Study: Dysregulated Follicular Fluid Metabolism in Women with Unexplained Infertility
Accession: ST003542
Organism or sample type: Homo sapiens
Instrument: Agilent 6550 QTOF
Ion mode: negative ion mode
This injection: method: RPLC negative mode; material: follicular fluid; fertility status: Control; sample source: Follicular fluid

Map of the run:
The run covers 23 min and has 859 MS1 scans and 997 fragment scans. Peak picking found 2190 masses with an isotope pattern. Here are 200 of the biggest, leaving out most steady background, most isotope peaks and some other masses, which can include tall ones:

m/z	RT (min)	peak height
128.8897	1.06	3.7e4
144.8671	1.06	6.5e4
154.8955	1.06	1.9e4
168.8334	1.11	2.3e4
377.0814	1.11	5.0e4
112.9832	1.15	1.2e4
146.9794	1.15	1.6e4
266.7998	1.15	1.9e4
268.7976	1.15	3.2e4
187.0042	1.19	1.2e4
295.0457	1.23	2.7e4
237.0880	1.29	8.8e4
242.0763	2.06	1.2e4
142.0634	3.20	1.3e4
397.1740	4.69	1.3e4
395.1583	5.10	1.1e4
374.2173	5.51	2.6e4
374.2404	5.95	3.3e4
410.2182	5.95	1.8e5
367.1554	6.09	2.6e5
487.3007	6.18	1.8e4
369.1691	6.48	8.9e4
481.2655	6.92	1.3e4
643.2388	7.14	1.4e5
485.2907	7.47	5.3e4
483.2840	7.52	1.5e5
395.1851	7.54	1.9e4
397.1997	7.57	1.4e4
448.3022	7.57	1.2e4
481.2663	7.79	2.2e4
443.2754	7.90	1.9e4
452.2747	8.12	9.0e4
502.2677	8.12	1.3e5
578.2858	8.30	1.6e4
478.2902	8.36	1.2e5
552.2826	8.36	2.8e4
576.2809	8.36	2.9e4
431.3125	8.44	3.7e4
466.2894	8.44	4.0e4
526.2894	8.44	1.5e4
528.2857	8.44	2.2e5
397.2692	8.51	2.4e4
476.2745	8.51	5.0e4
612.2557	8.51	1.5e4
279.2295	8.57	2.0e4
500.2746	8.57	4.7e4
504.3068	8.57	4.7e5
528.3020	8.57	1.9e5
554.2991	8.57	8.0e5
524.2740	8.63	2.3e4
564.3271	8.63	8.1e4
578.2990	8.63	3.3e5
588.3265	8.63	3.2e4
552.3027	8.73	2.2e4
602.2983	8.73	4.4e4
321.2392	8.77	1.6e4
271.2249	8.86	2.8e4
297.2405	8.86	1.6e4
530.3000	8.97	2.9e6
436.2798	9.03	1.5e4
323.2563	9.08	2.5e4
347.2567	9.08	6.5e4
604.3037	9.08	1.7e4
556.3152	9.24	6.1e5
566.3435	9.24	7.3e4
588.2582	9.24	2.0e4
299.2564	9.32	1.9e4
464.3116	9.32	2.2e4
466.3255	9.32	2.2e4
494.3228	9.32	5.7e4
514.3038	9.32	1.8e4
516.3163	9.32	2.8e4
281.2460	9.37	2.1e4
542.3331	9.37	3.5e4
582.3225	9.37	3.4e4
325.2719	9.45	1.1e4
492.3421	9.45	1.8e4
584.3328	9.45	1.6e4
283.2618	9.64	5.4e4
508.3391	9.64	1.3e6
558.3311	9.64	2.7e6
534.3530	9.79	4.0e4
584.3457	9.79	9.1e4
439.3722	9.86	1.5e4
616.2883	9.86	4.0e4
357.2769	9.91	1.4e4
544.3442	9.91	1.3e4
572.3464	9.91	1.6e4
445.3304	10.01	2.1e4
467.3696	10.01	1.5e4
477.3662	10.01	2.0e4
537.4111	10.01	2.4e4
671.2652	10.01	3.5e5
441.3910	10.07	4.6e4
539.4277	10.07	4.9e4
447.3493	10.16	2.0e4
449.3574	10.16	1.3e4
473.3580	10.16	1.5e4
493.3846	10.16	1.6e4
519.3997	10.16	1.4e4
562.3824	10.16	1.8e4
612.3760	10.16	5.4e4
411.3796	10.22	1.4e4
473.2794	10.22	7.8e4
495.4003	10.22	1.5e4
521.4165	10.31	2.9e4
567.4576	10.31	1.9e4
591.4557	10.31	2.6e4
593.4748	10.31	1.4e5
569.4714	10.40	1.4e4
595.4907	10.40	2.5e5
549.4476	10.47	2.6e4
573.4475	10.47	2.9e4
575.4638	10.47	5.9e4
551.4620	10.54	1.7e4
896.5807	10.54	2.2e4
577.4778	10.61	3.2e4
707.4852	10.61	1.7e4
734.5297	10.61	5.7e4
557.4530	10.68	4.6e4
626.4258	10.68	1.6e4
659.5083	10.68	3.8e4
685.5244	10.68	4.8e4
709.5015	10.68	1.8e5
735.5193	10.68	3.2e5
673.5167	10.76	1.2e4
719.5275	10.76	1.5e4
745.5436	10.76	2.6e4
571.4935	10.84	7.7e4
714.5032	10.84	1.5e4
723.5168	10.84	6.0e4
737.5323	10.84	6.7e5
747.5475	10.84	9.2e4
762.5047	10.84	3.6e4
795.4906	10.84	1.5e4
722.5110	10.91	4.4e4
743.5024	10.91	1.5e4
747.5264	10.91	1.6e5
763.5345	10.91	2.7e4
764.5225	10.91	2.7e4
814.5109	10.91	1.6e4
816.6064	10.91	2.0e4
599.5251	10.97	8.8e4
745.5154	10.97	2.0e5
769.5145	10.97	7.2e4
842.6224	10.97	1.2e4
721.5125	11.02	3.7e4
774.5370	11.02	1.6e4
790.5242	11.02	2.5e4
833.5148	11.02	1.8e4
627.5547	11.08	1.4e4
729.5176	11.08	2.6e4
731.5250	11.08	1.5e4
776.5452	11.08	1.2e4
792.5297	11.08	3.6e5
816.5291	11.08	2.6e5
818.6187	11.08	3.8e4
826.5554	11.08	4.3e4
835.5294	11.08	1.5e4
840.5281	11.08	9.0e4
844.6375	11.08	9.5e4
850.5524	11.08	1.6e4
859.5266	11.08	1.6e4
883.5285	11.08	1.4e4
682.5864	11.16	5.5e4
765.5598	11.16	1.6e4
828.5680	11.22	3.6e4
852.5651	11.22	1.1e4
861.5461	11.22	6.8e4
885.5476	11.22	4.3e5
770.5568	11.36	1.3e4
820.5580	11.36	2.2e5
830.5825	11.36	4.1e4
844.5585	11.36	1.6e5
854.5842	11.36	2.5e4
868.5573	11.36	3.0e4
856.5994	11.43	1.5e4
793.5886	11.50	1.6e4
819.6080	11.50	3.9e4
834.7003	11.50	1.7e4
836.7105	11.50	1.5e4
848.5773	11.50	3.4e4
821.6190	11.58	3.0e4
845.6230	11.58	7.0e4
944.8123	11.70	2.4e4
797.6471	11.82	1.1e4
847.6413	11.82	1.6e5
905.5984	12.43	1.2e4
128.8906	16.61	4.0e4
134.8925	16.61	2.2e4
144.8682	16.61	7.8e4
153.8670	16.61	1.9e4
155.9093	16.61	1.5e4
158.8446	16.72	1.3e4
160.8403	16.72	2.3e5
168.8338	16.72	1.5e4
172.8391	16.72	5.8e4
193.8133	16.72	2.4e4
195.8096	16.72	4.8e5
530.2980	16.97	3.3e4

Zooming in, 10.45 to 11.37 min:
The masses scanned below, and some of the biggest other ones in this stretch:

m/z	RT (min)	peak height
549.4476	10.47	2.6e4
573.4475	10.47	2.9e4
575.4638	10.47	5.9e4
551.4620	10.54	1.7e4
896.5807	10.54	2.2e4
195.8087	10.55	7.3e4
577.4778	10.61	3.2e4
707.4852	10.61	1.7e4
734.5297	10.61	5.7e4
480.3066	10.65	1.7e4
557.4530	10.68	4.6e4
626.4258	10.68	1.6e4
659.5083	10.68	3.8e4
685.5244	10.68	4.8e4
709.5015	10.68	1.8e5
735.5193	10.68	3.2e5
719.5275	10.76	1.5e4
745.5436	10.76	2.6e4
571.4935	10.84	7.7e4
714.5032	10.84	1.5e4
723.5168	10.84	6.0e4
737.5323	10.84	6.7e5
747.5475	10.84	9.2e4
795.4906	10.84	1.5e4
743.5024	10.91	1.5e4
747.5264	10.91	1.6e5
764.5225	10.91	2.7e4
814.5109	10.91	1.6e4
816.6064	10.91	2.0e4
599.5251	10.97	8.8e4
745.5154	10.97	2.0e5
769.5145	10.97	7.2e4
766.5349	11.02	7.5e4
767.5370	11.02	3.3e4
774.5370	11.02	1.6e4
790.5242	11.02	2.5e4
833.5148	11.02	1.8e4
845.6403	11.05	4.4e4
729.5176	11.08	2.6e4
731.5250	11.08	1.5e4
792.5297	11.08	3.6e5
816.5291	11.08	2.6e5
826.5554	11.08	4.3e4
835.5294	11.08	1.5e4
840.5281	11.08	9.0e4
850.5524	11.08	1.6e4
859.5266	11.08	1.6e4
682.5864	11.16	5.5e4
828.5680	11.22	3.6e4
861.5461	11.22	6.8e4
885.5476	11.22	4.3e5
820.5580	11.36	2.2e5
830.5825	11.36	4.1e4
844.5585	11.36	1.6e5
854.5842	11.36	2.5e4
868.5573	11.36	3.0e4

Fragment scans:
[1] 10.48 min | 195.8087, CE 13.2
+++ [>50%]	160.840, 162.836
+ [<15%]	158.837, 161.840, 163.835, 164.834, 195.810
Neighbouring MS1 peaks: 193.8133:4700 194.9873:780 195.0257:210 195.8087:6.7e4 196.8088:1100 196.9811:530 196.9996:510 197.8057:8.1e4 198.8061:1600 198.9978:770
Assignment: Likely inorganic or metal-containing ion.

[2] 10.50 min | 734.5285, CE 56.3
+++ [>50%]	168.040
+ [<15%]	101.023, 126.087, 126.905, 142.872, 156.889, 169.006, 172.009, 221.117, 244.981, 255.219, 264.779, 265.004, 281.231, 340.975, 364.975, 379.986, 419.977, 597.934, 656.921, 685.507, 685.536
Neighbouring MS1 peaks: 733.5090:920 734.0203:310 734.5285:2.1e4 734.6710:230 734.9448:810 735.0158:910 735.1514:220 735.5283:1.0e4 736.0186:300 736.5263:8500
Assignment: Best ion formula, uncertain: C39H77NO9P-.
Peak formulas, by exact mass:
- 168.040 C8H8O4-•

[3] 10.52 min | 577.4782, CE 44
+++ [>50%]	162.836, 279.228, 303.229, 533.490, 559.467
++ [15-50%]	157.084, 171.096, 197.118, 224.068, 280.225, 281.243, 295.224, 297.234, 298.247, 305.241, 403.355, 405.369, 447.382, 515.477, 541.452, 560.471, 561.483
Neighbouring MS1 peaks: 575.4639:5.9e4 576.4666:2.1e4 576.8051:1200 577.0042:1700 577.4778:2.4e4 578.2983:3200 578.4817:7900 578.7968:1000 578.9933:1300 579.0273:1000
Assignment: Best ion formula, uncertain: C36H65O5-. This scan alone may not settle the call. Much of the strong signal is not assigned to this ion.

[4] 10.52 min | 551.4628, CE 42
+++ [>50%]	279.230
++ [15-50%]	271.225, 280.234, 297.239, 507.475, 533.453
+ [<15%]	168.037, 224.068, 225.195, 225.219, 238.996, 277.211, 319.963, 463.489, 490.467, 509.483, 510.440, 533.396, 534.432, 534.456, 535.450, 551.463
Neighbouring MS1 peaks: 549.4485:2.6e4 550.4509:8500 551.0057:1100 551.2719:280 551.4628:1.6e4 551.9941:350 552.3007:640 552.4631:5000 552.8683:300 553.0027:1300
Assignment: Losses from the precursor: H2O to 533.453, CO2 to 507.475.

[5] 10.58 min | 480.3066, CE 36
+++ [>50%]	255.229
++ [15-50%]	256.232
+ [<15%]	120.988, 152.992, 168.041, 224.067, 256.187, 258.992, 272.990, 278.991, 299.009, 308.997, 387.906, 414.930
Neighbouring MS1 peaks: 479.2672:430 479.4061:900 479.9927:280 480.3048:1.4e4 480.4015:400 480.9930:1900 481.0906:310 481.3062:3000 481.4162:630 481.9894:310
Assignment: Best ion formula, uncertain: C23H47NO7P-. Much of the strong signal is not assigned to this ion.

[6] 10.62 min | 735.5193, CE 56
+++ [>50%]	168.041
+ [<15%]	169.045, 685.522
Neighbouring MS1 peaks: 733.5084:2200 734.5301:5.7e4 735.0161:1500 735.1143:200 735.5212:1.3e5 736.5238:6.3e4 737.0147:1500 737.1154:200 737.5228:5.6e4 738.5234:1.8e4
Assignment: A weak lead: SM 34:2;O2, C39H77N2O6P, [M+Cl]-. This scan alone may not settle the call.

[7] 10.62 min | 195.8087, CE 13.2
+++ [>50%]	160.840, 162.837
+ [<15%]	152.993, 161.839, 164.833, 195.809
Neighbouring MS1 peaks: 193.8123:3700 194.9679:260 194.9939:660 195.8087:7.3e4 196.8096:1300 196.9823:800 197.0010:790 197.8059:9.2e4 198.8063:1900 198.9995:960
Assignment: Likely inorganic or metal-containing ion.

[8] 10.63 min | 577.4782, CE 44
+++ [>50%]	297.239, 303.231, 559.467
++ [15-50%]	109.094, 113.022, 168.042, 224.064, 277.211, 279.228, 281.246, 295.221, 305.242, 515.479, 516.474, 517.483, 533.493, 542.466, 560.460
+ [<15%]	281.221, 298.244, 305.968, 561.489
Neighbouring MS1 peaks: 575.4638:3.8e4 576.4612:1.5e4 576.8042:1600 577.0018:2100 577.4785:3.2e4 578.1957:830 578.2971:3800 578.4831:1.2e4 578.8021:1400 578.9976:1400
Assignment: Best ion formula, uncertain: C36H65O5-. This scan alone may not settle the call. Much of the strong signal is not assigned to this ion.

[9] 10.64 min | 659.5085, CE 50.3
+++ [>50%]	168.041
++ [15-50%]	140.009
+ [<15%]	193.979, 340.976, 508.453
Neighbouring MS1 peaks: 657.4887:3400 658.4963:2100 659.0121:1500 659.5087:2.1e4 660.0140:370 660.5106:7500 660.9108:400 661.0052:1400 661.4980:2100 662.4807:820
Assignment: A weak lead: SM 31:1;O2, C36H73N2O6P, [M-H]-. This scan alone may not settle the call.
Peak formulas, by exact mass:
- 168.041 C4H11NO4P-

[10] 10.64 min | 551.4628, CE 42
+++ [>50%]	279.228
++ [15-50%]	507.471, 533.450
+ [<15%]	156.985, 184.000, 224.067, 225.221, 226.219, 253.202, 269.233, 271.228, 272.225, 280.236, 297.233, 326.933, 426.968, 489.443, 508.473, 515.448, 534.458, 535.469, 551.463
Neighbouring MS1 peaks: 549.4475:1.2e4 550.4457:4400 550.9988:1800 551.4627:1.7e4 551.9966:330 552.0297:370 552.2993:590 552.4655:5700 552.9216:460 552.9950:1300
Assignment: Best ion formula, uncertain: C34H63O5-. The call may need more than this one scan. Much of the strong signal is not assigned to this ion.

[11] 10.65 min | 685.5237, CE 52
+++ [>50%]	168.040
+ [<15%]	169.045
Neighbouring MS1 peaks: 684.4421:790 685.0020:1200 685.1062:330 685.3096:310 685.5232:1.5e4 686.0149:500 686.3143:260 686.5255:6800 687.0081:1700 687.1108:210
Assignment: Best ion formula, uncertain: C38H74N2O6P-.

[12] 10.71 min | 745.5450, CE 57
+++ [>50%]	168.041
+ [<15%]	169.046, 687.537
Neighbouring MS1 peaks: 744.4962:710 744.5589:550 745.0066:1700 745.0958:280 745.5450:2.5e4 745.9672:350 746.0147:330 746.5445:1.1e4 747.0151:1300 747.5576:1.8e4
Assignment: Elutes with scan 6, and the two masses fit one molecule, C39H77N2O6P, as [M+Cl]- there and [M+HCOO]- here. From this scan alone: A weak lead: SM 33:2;O2, C38H75N2O6P, [M+CH3COO]-. Another ion of the same compound would help confirm this.
Peak formulas, by exact mass:
- 168.041 C4H11NO4P-

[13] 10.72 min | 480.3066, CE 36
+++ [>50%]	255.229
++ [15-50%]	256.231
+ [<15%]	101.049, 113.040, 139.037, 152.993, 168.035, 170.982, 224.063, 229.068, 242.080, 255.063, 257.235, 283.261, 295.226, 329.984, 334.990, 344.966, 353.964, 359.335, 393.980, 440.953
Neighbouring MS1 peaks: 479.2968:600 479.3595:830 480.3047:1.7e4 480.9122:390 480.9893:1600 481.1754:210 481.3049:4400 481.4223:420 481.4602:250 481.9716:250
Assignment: Best ion formula, uncertain: C23H47NO7P-. Much of the strong signal is not assigned to this ion.

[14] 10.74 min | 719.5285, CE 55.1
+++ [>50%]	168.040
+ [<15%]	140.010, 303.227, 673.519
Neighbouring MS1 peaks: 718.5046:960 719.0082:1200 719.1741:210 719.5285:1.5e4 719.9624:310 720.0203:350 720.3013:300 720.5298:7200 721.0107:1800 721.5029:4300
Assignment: Best ion formula, uncertain: C38H76N2O8P-. Another ion of the same compound would help confirm this.
Peak formulas, by exact mass:
- 168.040 C8H8O4-•
- 303.227 C15H31N2O4-

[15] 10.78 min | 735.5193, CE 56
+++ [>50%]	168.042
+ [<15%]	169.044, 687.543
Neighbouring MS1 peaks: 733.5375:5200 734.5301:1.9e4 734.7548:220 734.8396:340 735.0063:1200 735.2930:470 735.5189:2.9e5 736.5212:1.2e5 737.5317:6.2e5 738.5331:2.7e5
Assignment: A weak lead: SM 34:2;O2, C39H77N2O6P, [M+Cl]-. This scan alone may not settle the call.

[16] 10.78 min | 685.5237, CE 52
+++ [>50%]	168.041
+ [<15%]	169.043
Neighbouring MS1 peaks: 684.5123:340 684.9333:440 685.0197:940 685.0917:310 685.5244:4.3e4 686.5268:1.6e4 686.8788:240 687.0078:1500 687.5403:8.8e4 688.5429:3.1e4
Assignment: Probably SM 33:2;O2, C38H75N2O6P, as [M-H]-.
Peak formulas, by exact mass:
- 168.041 C4H11NO4P-

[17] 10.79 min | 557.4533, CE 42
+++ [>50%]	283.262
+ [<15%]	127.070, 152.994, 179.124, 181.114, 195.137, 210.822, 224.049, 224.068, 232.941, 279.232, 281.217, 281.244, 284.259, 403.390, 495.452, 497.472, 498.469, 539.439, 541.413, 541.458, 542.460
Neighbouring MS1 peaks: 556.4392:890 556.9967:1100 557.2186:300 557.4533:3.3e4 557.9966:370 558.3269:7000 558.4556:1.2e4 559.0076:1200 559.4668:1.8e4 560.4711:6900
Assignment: Best ion formula, uncertain: C36H61O4-. Another ion of the same compound would help confirm this.
Peak formulas, by exact mass:
- 195.137 C12H19O2-
- 279.232 C18H31O2-
- 283.262 C18H35O2-
- 403.390 C28H51O- (C8H10O3 lost)
- 495.452 C35H59O- (CH2O3 lost)

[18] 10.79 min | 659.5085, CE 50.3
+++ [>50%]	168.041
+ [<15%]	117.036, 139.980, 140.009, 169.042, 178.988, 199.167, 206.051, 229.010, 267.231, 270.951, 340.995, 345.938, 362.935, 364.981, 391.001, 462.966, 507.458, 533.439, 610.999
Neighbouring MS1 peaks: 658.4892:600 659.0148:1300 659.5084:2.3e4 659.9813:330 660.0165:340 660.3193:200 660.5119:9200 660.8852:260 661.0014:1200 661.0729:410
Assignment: Probably SM 31:1;O2, C36H73N2O6P, as [M-H]-.
Peak formulas, by exact mass:
- 168.041 C4H11NO4P-

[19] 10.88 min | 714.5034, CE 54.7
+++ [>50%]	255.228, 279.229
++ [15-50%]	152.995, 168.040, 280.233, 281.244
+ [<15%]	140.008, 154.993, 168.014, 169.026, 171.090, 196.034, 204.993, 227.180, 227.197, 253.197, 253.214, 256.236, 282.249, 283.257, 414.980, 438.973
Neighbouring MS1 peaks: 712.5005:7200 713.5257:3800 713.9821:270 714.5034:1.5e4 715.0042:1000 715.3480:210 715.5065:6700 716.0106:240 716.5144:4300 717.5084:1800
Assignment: Best ion formula, uncertain: C39H73NO8P-. The call may need more than this one scan.

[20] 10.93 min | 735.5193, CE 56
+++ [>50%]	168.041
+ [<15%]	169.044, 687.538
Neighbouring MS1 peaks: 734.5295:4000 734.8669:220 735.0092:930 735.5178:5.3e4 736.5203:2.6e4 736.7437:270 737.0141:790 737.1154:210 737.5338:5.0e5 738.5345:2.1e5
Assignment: A weak lead: SM 34:2;O2, C39H77N2O6P, [M+Cl]-. This scan alone may not settle the call.

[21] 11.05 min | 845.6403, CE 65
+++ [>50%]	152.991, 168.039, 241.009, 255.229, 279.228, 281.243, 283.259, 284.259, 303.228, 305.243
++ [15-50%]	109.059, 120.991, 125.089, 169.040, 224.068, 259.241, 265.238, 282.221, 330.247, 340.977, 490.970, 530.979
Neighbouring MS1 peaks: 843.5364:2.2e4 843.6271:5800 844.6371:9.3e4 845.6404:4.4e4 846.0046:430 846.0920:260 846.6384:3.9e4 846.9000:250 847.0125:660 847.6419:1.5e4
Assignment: No annotation.

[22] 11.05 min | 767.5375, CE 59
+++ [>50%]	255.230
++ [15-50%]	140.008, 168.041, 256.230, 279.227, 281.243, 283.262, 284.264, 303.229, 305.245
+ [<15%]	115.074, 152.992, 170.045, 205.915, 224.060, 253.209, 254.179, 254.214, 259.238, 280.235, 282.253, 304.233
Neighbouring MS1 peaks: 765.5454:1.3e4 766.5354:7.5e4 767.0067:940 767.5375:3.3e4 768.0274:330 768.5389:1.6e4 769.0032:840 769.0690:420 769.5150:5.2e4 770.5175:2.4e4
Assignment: Tentatively CCCCCC=CCC=CCC=CCC=CCCCC(=O)OC(COC(=O)CCCCCCCCCCCCCCC)COP(=O)(O)OCCN(C)C or a related isomer (C43H78NO8P, [M-H]-). Likely class: Glycerophospholipids. What was isolated is the M+1 isotope of that ion.

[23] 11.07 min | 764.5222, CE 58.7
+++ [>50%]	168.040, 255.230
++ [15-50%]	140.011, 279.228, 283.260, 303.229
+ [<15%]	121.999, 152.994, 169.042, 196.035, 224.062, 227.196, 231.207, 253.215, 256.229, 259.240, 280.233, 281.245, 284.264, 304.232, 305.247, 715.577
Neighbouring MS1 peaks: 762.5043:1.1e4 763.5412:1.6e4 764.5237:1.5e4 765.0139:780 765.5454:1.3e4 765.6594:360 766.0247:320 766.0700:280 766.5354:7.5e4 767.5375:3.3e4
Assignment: Fragments are those of a phosphatidylethanolamine. Mass fits PE 38:5, C43H76NO8P, as [M-H]-.
Peak formulas, by exact mass:
- 140.011 C2H7NO4P-
- 152.994 C3H6O5P-
- 168.040 C8H8O4-•
- 253.215 C16H29O2-
- 255.230 C16H31O2-
- 259.240 C19H31-
- 281.245 C18H33O2-
- 283.260 C18H35O2-
- 303.229 C20H31O2-
- 305.247 C20H33O2-

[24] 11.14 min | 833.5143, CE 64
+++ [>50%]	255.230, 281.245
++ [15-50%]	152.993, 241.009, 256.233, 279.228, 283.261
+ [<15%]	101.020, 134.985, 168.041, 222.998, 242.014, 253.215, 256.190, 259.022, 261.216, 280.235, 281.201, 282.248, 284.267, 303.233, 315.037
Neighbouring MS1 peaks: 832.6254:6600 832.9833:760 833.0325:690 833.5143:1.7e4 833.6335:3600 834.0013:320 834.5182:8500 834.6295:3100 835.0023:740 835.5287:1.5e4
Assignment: Lipid: PI 16:1_18:1 (C43H79O13P, [M-H]-). Double-bond positions are not determined.
Peak formulas, by exact mass:
- 134.985 C3H4O4P-
- 241.009 C6H10O8P-
- 253.215 C16H29O2-
- 255.230 C16H31O2-
- 259.022 C13H7O6-
- 283.261 C18H35O2-

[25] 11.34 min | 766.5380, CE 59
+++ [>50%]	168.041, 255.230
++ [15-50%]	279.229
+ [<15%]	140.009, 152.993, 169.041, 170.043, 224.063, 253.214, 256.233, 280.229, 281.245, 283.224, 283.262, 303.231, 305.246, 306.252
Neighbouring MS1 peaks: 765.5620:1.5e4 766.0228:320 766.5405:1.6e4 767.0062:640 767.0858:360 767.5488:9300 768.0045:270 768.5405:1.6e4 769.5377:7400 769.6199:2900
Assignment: Tentatively CCCCCC=CCC=CCC=CCC=CCCCC(=O)OC(COC(=O)CCCCCCCCCCCCCCC)COP(=O)(O)OCCN(C)C or a related isomer (C43H78NO8P, [M-H]-). Likely class: Glycerophospholipids.
Peak formulas, by exact mass:
- 168.041 C4H11NO4P-
- 253.214 C16H29O2-
- 255.230 C16H31O2-
- 279.229 C18H31O2-
- 281.245 C18H33O2-
- 283.262 C18H35O2-
- 303.231 C20H31O2-
- 305.246 C20H33O2-
Candidates for C43H78NO8P [M-H]-, with the chance of each:
- CCCCCC=CCC=CCC=CCC=CCCCC(=O)OC(COC(=O)CCCCCCCCCCCCCCC)COP(=O)(O)OCCN(C)C: 8%
- CCCCCC=CCC=CCC=CCCCCCCC(=O)OCC(COP(=O)(O)OCCN(C)C)OC(=O)CCCCCCCC=CCCCCCC: 5%
- CCC=CCC=CCC=CCCCCCCCC(=O)OCC(COP(=O)(O)OCCN(C)C)OC(=O)CCCCCCCC=CCCCCCCCC: 4%
- something else: 83%

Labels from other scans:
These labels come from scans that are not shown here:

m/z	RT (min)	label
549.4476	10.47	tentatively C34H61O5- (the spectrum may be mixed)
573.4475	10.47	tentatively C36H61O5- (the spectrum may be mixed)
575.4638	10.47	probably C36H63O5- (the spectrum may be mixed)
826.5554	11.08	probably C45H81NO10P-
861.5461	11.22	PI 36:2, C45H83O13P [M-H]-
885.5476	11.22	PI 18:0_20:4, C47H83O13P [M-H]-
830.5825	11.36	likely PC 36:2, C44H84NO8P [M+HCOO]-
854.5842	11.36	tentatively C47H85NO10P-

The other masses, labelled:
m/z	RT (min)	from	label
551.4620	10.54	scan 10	tentatively C34H63O5- (the spectrum may be mixed)
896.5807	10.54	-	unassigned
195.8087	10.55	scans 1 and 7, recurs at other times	probably an inorganic or metal-containing ion (perhaps background, or a peak's tail)
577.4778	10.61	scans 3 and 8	tentatively C36H65O5- (the spectrum may be mixed)
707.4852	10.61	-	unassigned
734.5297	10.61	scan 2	tentatively C39H77NO9P-
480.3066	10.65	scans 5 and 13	tentatively C23H47NO7P- (the spectrum may be mixed)
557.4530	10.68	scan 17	tentatively C36H61O4-
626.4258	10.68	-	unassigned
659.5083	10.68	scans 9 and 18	likely SM 31:1;O2, C36H73N2O6P [M-H]-
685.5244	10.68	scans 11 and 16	likely SM 33:2;O2, C38H75N2O6P [M-H]-
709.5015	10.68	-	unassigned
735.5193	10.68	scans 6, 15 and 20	tentatively SM 34:2;O2, C39H77N2O6P [M+Cl]-
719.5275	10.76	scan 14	tentatively C38H76N2O8P-
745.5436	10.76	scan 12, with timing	tentatively SM 33:2;O2, C38H75N2O6P [M+CH3COO]-, though it may just be [M+HCOO]- of the molecule that gives 735.5193 (tentatively SM 34:2;O2)
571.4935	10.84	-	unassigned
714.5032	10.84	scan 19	tentatively C39H73NO8P-
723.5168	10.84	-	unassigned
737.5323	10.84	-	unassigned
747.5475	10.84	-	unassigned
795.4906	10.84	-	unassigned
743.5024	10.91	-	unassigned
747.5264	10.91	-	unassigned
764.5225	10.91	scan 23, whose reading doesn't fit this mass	unassigned
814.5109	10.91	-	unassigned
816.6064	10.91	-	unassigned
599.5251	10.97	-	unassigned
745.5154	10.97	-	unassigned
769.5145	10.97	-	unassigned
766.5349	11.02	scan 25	tentatively CCCCCC=CCC=CCC=CCC=CCCCC(=O)OC(COC(=O)CCCCCCCCCCCCCCC)COP(=O)(O)OCCN(C)C or an isomer, C43H78NO8P [M-H]-
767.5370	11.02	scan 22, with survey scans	probably an isotope peak of 766.5349
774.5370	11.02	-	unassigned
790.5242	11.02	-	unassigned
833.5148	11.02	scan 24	PI 16:1_18:1, C43H79O13P [M-H]-
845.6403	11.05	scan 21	unassigned
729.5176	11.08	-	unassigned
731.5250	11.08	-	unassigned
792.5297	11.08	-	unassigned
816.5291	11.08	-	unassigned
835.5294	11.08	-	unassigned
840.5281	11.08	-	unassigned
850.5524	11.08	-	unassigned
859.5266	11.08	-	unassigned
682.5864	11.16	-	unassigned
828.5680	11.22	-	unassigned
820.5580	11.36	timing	probably [M+Cl]- of the molecule that gives 830.5825 (likely PC 36:2)
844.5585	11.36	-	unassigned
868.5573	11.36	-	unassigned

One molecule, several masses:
- At 11.36 min, 2 masses probably come from one molecule, likely PC 36:2 (C44H84NO8P): 830.5825 [M+HCOO]- and 820.5580 [M+Cl]-.